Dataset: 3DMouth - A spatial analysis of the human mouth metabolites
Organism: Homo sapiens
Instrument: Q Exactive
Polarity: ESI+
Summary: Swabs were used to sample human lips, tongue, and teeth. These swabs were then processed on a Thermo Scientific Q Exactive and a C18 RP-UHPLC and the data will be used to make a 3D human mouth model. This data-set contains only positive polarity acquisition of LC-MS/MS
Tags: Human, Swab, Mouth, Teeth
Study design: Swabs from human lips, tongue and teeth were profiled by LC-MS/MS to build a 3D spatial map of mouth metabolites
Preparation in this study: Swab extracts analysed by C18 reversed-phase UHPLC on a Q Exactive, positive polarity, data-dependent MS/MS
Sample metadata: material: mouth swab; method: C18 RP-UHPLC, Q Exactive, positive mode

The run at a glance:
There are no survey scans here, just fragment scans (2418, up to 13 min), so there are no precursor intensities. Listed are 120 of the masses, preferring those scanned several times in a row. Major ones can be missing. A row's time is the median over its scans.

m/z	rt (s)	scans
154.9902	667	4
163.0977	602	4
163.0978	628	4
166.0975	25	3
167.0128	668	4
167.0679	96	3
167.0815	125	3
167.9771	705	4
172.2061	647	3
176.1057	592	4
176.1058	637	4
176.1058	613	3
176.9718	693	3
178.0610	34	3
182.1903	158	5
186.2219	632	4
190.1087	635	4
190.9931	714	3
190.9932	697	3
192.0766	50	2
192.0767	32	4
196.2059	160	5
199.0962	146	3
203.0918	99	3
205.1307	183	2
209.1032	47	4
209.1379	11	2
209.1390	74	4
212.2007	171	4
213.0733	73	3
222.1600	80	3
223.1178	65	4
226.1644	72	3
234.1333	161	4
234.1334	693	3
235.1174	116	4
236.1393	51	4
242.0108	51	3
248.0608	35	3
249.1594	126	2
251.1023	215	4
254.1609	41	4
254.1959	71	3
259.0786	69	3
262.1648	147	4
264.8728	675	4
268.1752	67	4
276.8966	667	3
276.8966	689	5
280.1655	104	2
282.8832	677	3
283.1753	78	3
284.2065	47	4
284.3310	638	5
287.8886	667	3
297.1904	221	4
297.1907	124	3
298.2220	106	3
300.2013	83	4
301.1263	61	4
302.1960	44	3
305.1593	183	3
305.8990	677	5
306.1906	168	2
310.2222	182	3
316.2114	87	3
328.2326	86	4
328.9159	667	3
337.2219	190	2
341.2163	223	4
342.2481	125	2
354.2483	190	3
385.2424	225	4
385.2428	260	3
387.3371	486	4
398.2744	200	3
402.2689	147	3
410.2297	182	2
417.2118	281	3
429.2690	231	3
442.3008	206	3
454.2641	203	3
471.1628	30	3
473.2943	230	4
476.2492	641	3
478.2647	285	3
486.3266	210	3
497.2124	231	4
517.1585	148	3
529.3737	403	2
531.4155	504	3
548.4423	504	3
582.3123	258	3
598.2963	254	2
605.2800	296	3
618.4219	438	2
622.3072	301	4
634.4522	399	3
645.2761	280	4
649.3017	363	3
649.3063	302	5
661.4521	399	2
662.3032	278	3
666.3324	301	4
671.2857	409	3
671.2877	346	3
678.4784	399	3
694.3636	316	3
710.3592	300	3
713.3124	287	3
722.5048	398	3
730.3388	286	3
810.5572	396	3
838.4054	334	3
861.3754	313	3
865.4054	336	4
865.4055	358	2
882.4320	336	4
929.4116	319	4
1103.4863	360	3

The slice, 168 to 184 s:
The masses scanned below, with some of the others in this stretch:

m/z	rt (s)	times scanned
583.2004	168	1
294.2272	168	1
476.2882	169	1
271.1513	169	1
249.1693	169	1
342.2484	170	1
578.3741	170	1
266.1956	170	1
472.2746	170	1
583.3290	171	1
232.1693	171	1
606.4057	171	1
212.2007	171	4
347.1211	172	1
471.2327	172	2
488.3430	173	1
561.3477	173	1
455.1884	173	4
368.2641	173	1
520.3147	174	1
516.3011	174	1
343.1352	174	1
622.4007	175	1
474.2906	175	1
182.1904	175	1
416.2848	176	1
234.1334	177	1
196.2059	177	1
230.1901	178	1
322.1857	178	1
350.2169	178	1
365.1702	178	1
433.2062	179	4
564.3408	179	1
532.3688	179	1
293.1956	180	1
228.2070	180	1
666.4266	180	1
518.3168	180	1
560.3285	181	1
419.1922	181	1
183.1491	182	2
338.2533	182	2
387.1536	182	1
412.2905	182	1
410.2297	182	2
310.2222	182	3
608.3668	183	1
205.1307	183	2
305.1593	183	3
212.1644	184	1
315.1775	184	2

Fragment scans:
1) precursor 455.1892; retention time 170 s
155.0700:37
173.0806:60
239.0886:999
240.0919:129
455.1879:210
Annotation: Best ion formula, uncertain: C20H32NaO10+. This ion alone may not settle the call. Confidence 0.69.

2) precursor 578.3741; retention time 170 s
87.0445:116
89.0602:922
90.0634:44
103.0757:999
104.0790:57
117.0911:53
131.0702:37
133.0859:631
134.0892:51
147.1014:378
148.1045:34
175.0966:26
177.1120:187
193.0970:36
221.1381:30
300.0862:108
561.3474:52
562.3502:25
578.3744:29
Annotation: Likely COCCOCCOCCOCCOCCOCCOCCOCCOCCOCCOCCOCCO (C25H52O13, [M+NH4]+). Confidence 0.70. Likely class: Organooxygen compounds.
Annotated peaks: 578.3744 C25H56NO13+ precursor; 561.3474 C25H53O13+; 177.1120 C8H17O4+; 147.1014 C7H15O3+; 117.0911 C6H13O2+; 103.0757 C5H11O2+; 89.0602 C4H9O2+; 87.0445 C4H7O2+
Ranked candidates for C25H52O13 [M+NH4]+: COCCOCCOCCOCCOCCOCCOCCOCCOCCOCCOCCOCCO 70%; other 30%

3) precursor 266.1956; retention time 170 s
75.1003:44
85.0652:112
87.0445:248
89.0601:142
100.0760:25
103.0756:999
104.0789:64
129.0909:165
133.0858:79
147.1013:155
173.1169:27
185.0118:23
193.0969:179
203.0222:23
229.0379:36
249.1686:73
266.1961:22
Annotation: Best ion formula, uncertain: C12H28NO5+. Confidence 0.55.
Annotated peaks: 266.1961 C12H28NO5+ precursor; 249.1686 C12H25O5+; 147.1013 C7H15O3+; 129.0909 C7H13O2+; 103.0756 C5H11O2+; 89.0601 C4H9O2+; 87.0445 C4H7O2+; 85.0652 C5H9O+
Ranked candidates for C12H24O5 [M+NH4]+: 3-[2-[2-[2-(2-methoxyethoxy)ethoxy]ethoxy]ethoxy]prop-1-ene, C=CCOCCOCCOCCOCCOC 28%; other 72%

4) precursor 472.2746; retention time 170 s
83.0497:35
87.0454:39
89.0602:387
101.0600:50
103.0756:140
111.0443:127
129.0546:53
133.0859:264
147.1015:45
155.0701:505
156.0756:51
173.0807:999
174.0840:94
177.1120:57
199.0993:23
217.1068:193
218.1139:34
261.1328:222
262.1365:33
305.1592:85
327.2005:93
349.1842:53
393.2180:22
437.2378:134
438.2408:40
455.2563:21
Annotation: Tentatively O=C(O)CCCCC(=O)OCCOCCOCCOCCOCCOCCOCCO or a related isomer (C20H38O11, [M+NH4]+). Confidence 0.51.
Annotated peaks: 437.2378 C20H37O10+; 327.2005 C14H31O8+; 217.1068 C10H17O5+; 177.1120 C8H17O4+; 147.1015 C7H15O3+; 129.0546 C6H9O3+; 111.0443 C6H7O2+; 103.0756 C5H11O2+; 101.0600 C5H9O2+; 89.0602 C4H9O2+
Ranked candidates for C20H38O11 [M+NH4]+: O=C(O)CCCCC(=O)OCCOCCOCCOCCOCCOCCOCCO 42%; other 58%

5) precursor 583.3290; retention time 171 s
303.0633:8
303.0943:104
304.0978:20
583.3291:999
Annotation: Appears at about the same time as scan 2, and the two masses fit one molecule, C25H52O13, as [M+NH4]+ there and [M+Na]+ here. [M+Na]+ of C25H52O13; best candidate, uncertain: COCCOCCOCCOCCOCCOCCOCCOCCOCCOCCOCCOCCO. Confidence 0.65. Likely class: Organooxygen compounds. This ion alone may not settle the call.
Annotated peaks: 583.3291 C25H52NaO13+ precursor; 303.0943 C9H19O11+

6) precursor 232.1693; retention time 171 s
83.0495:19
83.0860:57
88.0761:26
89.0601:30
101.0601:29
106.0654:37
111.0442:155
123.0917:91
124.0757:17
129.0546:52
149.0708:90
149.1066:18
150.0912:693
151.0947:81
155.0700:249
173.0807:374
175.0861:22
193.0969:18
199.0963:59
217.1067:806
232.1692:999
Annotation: Ion C15H22NO+, likely [M+H]+ of C15H21NO; structure open.

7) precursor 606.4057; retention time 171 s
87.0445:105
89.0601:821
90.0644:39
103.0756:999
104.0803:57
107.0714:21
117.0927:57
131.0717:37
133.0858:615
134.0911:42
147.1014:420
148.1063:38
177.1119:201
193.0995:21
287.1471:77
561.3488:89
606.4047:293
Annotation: Ion C27H60NO13+, likely [M+NH4]+ of C27H56O13; structure open. Confidence 0.73. Likely class: Organooxygen compounds.
Annotated peaks: 606.4047 C27H60NO13+ precursor; 561.3488 C25H53O13+; 177.1119 C8H17O4+; 147.1014 C7H15O3+; 117.0927 C6H13O2+; 103.0756 C5H11O2+; 89.0601 C4H9O2+; 87.0445 C4H7O2+
Ranked candidates for C27H56O13 [M+NH4]+: CCOCCOCCOCCOCCOCCOCCOCCOCCOCCOCCOCCOCCOC 40%; CCCOCCOCCOCCOCCOCCOCCOCCOCCOCCOCCOCCOCCO 6%; other 54%

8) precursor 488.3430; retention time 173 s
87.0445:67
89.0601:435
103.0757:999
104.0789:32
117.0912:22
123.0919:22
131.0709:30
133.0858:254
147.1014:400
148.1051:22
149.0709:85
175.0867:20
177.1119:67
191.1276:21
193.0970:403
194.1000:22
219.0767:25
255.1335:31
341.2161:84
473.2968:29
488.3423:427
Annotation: Best ion formula, uncertain: C22H50NO10+. Confidence 0.87. Likely class: Organooxygen compounds. This scan alone may not settle the call.
Annotated peaks: 488.3423 C22H50NO10+ precursor; 341.2161 C15H33O8+; 177.1119 C8H17O4+; 147.1014 C7H15O3+; 103.0757 C5H11O2+; 89.0601 C4H9O2+; 87.0445 C4H7O2+

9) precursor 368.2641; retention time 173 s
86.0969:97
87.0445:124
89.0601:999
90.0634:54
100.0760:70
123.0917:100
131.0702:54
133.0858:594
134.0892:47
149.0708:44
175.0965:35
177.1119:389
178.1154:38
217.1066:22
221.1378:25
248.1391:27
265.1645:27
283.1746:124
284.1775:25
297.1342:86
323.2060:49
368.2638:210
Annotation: Best ion formula, uncertain: C17H38NO7+. This ion alone may not settle the call. Confidence 0.62.
Annotated peaks: 368.2638 C17H38NO7+ precursor; 323.2060 C15H31O7+; 283.1746 C12H27O7+; 177.1119 C8H17O4+; 131.0702 C6H11O3+; 100.0760 C5H10NO+; 89.0601 C4H9O2+; 87.0445 C4H7O2+; 86.0969 C5H12N+

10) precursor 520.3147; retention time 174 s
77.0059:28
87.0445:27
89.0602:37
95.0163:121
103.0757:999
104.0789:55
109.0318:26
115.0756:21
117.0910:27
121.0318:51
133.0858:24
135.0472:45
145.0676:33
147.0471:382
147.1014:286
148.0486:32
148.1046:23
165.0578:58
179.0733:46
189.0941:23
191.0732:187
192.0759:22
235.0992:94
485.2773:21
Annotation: Best ion formula, uncertain: C22H50NO10S+. Confidence 0.85.
Annotated peaks: 191.0732 C8H15O3S+; 179.0733 C7H15O3S+; 165.0578 C6H13O3S+; 147.1014 C7H15O3+; 147.0471 C6H11O2S+; 135.0472 C5H11O2S+; 121.0318 C4H9O2S+; 103.0757 C5H11O2+; 95.0163 C2H7O2S+

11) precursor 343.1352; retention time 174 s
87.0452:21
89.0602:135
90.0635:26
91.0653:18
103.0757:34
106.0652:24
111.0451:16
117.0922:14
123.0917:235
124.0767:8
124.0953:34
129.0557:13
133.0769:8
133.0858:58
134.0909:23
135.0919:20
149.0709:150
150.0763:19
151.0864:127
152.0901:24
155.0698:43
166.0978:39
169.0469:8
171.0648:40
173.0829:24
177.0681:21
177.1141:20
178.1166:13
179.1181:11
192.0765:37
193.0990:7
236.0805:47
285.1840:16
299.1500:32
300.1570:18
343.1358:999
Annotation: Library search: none. No formula scored well. Fragments with one fitting formula: 89.0602 C4H9O2+, 87.0452 C4H7O2+.

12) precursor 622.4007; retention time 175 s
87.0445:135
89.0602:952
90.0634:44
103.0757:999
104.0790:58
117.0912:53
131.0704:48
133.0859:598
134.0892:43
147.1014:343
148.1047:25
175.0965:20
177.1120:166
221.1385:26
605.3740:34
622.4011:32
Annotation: [M+NH4]+ of C27H56O14; best candidate, uncertain: COCCOCCOCCOCCOCCOCCOCCOCCOCCOCCOCCOCCOCCO. Confidence 0.65. Likely class: Organooxygen compounds.
Annotated peaks: 622.4011 C27H60NO14+ precursor; 177.1120 C8H17O4+; 147.1014 C7H15O3+; 131.0704 C6H11O3+; 117.0912 C6H13O2+; 103.0757 C5H11O2+; 89.0602 C4H9O2+; 87.0445 C4H7O2+
Ranked candidates for C27H56O14 [M+NH4]+: COCCOCCOCCOCCOCCOCCOCCOCCOCCOCCOCCOCCOCCO 65%; other 35%

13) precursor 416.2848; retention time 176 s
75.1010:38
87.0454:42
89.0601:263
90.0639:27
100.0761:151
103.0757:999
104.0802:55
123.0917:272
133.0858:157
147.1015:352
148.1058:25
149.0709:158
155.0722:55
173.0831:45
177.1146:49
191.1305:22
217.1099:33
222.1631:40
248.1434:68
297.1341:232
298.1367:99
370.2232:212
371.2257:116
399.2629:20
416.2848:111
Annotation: Tentatively COCCOCCOCCOCCOCCOCCOCCOCCOC or a related isomer (C18H38O9, [M+NH4]+). Confidence 0.51.
Annotated peaks: 416.2848 C18H42NO9+ precursor; 371.2257 C16H35O9+; 147.1015 C7H15O3+; 103.0757 C5H11O2+; 89.0601 C4H9O2+; 87.0454 C4H7O2+
Ranked candidates for C18H38O9 [M+NH4]+: COCCOCCOCCOCCOCCOCCOCCOCCOC 36%; other 64%

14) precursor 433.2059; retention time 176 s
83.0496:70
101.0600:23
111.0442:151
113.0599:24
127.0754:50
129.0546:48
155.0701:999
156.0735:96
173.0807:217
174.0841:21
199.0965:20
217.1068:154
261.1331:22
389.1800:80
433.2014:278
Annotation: [M+H]+ of C20H32O10; best candidate, uncertain: 1,4,7,14,17,20-hexaoxacyclohexacosane-8,13,21,26-tetrone, O=C1CCCCC(=O)OCCOCCOC(=O)CCCCC(=O)OCCOCCO1. Confidence 0.67. Likely class: Carboxylic acids and derivatives.
Annotated peaks: 389.1800 C18H29O9+; 217.1068 C10H17O5+; 129.0546 C6H9O3+; 127.0754 C7H11O2+; 111.0442 C6H7O2+; 83.0496 C5H7O+
Ranked candidates for C20H32O10 [M+H]+: 1,4,7,14,17,20-hexaoxacyclohexacosane-8,13,21,26-tetrone, O=C1CCCCC(=O)OCCOCCOC(=O)CCCCC(=O)OCCOCCO1 67%; other 33%

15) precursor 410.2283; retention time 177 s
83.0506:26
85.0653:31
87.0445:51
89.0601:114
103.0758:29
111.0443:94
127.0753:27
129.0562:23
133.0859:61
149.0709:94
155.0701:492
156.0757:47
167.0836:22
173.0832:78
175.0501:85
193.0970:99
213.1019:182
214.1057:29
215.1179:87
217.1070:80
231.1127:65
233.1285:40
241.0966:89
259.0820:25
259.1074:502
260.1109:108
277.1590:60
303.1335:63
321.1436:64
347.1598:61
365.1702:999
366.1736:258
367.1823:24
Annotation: Best ion formula, uncertain: C20H32N3O6+. Confidence 0.53.
Annotated peaks: 365.1702 C18H25N2O6+; 347.1598 C18H23N2O5+; 321.1436 C16H21N2O5+; 233.1285 C13H17N2O2+; 231.1127 C13H15N2O2+; 217.1070 C10H17O5+; 215.1179 C13H15N2O+; 213.1019 C13H13N2O+; 193.0970 C10H13N2O2+; 175.0501 C9H7N2O2+; 149.0709 C8H9N2O+; 111.0443 C6H7O2+; 89.0601 C4H9O2+; 87.0445 C4H7O2+

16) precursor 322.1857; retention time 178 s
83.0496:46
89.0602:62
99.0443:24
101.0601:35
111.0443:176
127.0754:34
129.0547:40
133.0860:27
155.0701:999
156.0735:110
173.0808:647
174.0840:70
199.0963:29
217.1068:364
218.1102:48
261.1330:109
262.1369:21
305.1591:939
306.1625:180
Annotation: [M+NH4]+ of C14H24O7; best candidate, uncertain: 1,4,7,10,13-pentaoxacyclononadecane-14,19-dione, O=C1CCCCC(=O)OCCOCCOCCOCCO1. Confidence 0.52.
Annotated peaks: 305.1591 C14H25O7+; 261.1330 C12H21O6+; 217.1068 C10H17O5+; 111.0443 C6H7O2+; 89.0602 C4H9O2+; 83.0496 C5H7O+
Ranked candidates for C14H24O7 [M+NH4]+: 1,4,7,10,13-pentaoxacyclononadecane-14,19-dione, O=C1CCCCC(=O)OCCOCCOCCOCCO1 52%; other 48%

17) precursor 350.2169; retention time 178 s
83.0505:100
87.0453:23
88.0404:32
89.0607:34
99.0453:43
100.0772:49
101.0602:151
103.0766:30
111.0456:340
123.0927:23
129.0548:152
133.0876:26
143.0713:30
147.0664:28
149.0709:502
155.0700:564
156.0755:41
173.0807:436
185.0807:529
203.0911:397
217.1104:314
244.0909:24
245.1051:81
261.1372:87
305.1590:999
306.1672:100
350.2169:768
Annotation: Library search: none. Tentative formulas, best first: C16H32NO7+ 0.51. Assuming C16H32NO7+: assigned ions: 305.1590 C14H25O7+, 203.0911 C9H15O5+, 185.0807 C9H13O4+, 129.0548 C6H9O3+, 111.0456 C6H7O2+, 101.0602 C5H9O2+, 99.0453 C5H7O2+, 83.0505 C5H7O+. Precursor loses C2H7N to 305.1590.

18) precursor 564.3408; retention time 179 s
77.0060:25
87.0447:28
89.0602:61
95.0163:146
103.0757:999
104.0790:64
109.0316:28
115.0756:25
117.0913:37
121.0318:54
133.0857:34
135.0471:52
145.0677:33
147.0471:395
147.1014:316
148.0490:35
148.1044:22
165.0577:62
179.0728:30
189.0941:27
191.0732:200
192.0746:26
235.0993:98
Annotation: Best ion formula, uncertain: C24H54NO11S+. Confidence 0.86.
Annotated peaks: 191.0732 C8H15O3S+; 165.0577 C6H13O3S+; 147.1014 C7H15O3+; 147.0471 C6H11O2S+; 135.0471 C5H11O2S+; 121.0318 C4H9O2S+; 103.0757 C5H11O2+; 95.0163 C2H7O2S+; 89.0602 C4H9O2+

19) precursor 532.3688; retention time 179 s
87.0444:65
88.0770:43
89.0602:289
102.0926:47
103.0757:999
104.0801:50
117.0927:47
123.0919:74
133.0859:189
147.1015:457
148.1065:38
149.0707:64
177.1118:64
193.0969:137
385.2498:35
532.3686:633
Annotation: Best ion formula, uncertain: C24H54NO11+. Confidence 0.54.
Annotated peaks: 532.3686 C24H54NO11+ precursor; 177.1118 C8H17O4+; 147.1015 C7H15O3+; 117.0927 C6H13O2+; 103.0757 C5H11O2+; 89.0602 C4H9O2+; 87.0444 C4H7O2+
Ranked candidates for C24H50O11 [M+NH4]+: COCCOCCOCCOCCOCCOCCOCCOCCOCCOCCOC(C)C 38%; other 62%

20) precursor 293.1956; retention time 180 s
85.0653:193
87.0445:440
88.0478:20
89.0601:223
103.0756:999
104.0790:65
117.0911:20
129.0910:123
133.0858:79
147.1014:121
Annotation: Ion C14H29O6+, likely [M+H]+ of C14H28O6; structure open. Confidence 0.84.
Annotated peaks: 147.1014 C7H15O3+; 129.0910 C7H13O2+; 103.0756 C5H11O2+; 89.0601 C4H9O2+; 87.0445 C4H7O2+; 85.0653 C5H9O+
Ranked candidates for C14H28O6 [M+H]+: C=CCOCCOCCOCCOCCOCCOC 47%; 2,12-dimethyl-1,4,7,10,13,16-hexaoxacyclooctadecane, CC1COCCOCCOCC(C)OCCOCCO1 3%; other 50%

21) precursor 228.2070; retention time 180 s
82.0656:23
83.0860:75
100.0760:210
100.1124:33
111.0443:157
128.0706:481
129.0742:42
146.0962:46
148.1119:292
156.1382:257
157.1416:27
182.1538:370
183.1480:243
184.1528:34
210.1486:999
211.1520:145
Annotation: Best ion formula, uncertain: C12H26N3O+. This scan alone may not settle the call. Some main peaks are unassigned, so the spectrum may be mixed.

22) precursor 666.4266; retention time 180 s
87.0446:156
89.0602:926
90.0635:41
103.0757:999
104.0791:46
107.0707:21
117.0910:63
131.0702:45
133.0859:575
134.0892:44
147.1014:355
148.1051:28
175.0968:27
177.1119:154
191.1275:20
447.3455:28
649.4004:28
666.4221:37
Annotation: Likely COCCOCCOCCOCCOCCOCCOCCOCCOCCOCCOCCOCCOCCOCCO (C29H60O15, [M+NH4]+). Confidence 0.72. Likely class: Organooxygen compounds.
Annotated peaks: 666.4221 C29H64NO15+ precursor; 177.1119 C8H17O4+; 147.1014 C7H15O3+; 131.0702 C6H11O3+; 117.0910 C6H13O2+; 103.0757 C5H11O2+; 89.0602 C4H9O2+; 87.0446 C4H7O2+
Ranked candidates for C29H60O15 [M+NH4]+: COCCOCCOCCOCCOCCOCCOCCOCCOCCOCCOCCOCCOCCOCCO 72%; other 28%

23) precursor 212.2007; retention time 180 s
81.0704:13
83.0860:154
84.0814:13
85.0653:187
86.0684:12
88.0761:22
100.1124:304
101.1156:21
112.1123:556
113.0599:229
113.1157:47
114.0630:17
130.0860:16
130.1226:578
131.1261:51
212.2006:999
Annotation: Ion C13H26NO+, likely [M+H]+ of C13H25NO; structure open. Confidence 0.73.
Annotated peaks: 212.2006 C13H26NO+ precursor; 130.1226 C7H16NO+; 112.1123 C7H14N+; 100.1124 C6H14N+; 85.0653 C5H9O+; 83.0860 C6H11+

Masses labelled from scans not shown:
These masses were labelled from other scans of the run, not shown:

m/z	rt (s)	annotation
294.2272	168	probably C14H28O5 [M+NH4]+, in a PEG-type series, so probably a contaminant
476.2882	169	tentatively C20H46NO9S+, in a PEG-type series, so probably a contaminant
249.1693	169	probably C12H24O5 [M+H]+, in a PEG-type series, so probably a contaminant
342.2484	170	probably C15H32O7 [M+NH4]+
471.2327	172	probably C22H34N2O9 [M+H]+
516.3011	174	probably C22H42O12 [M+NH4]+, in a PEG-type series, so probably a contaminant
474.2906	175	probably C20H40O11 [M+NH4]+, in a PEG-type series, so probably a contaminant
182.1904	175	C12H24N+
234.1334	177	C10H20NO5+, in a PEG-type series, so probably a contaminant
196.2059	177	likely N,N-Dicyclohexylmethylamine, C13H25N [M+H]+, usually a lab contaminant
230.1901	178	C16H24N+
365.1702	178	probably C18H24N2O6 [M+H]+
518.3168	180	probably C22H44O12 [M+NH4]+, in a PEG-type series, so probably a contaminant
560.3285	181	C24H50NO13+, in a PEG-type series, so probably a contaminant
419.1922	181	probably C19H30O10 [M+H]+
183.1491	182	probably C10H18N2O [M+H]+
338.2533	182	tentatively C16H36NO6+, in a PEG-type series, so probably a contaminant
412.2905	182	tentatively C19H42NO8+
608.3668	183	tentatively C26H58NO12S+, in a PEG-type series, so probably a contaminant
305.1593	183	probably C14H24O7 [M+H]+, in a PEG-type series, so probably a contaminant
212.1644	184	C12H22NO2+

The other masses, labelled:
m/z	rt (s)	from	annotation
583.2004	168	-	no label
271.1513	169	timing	probably [M+Na]+ of the molecule that gives 249.1693 (C12H24O5), in a PEG-type series, so probably a contaminant
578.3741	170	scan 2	likely COCCOCCOCCOCCOCCOCCOCCOCCOCCOCCOCCOCCO, C25H52O13 [M+NH4]+, usually a lab contaminant
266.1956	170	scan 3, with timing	probably [M+NH4]+ of the molecule that gives 249.1693 (C12H24O5), in a PEG-type series, so probably a contaminant
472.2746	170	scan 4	tentatively O=C(O)CCCCC(=O)OCCOCCOCCOCCOCCOCCOCCO or an isomer, C20H38O11 [M+NH4]+, usually a lab contaminant
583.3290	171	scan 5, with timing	probably [M+Na]+ of the molecule that gives 578.3741 (likely COCCOCCOCCOCCOCCOCCOCCOCCOCCOCCOCCOCCO), usually a lab contaminant
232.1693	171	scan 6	probably C15H21NO [M+H]+
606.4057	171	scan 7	probably C27H56O13 [M+NH4]+
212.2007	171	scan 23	probably C13H25NO [M+H]+
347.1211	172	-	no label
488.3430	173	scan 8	tentatively C22H50NO10+, in a PEG-type series, so probably a contaminant
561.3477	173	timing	probably [M+H]+ of the molecule that gives 578.3741 (likely COCCOCCOCCOCCOCCOCCOCCOCCOCCOCCOCCOCCO), usually a lab contaminant
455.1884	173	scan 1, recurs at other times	tentatively C20H32NaO10+ (perhaps background, or a peak's tail)
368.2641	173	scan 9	tentatively C17H38NO7+
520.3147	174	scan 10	tentatively C22H50NO10S+, in a PEG-type series, so probably a contaminant
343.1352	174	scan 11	no label
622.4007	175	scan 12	tentatively COCCOCCOCCOCCOCCOCCOCCOCCOCCOCCOCCOCCOCCO, C27H56O14 [M+NH4]+, usually a lab contaminant
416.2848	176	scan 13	tentatively COCCOCCOCCOCCOCCOCCOCCOCCOC or an isomer, C18H38O9 [M+NH4]+, usually a lab contaminant
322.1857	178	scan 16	tentatively 1,4,7,10,13-pentaoxacyclononadecane-14,19-dione, C14H24O7 [M+NH4]+, usually a lab contaminant
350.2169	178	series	likely an ethoxylated polymer, in a series 44.026 Da apart in neutral mass
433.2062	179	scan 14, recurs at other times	tentatively 1,4,7,14,17,20-hexaoxacyclohexacosane-8,13,21,26-tetrone, C20H32O10 [M+H]+, usually a lab contaminant (perhaps background, or a peak's tail)
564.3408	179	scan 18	tentatively C24H54NO11S+, in a PEG-type series, so probably a contaminant
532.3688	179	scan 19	tentatively C24H54NO11+, in a PEG-type series, so probably a contaminant
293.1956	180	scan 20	probably C14H28O6 [M+H]+, in a PEG-type series, so probably a contaminant
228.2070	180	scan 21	tentatively C12H26N3O+ (the spectrum may be mixed)
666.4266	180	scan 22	likely COCCOCCOCCOCCOCCOCCOCCOCCOCCOCCOCCOCCOCCOCCO, C29H60O15 [M+NH4]+, usually a lab contaminant
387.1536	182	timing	probably [M+Na]+ of the molecule that gives 365.1702 (C18H24N2O6)
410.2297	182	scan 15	tentatively C20H32N3O6+
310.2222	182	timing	probably [M+NH4]+ of the molecule that gives 293.1956 (C14H28O6), in a PEG-type series, so probably a contaminant
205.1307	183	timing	probably [M+Na]+ of the molecule that gives 183.1491 (C10H18N2O)
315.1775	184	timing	probably [M+Na]+ of the molecule that gives 293.1956 (C14H28O6), in a PEG-type series, so probably a contaminant

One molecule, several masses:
- At 169 s, 3 masses probably come from one molecule, C12H24O5, in a PEG-type series, so probably a contaminant: 249.1693 [M+H]+, 271.1513 [M+Na]+ and 266.1956 [M+NH4]+.
- At 170 s, 3 masses probably come from one molecule, likely COCCOCCOCCOCCOCCOCCOCCOCCOCCOCCOCCOCCO (C25H52O13), usually a lab contaminant: 578.3741 [M+NH4]+, 561.3477 [M+H]+ and 583.3290 [M+Na]+.
- At 178 s, 2 masses probably come from one molecule, C18H24N2O6: 365.1702 [M+H]+ and 387.1536 [M+Na]+.
- At 180 s, 3 masses probably come from one molecule, C14H28O6, in a PEG-type series, so probably a contaminant: 293.1956 [M+H]+, 315.1775 [M+Na]+ and 310.2222 [M+NH4]+.
- At 182 s, 2 masses probably come from one molecule, C10H18N2O: 183.1491 [M+H]+ and 205.1307 [M+Na]+.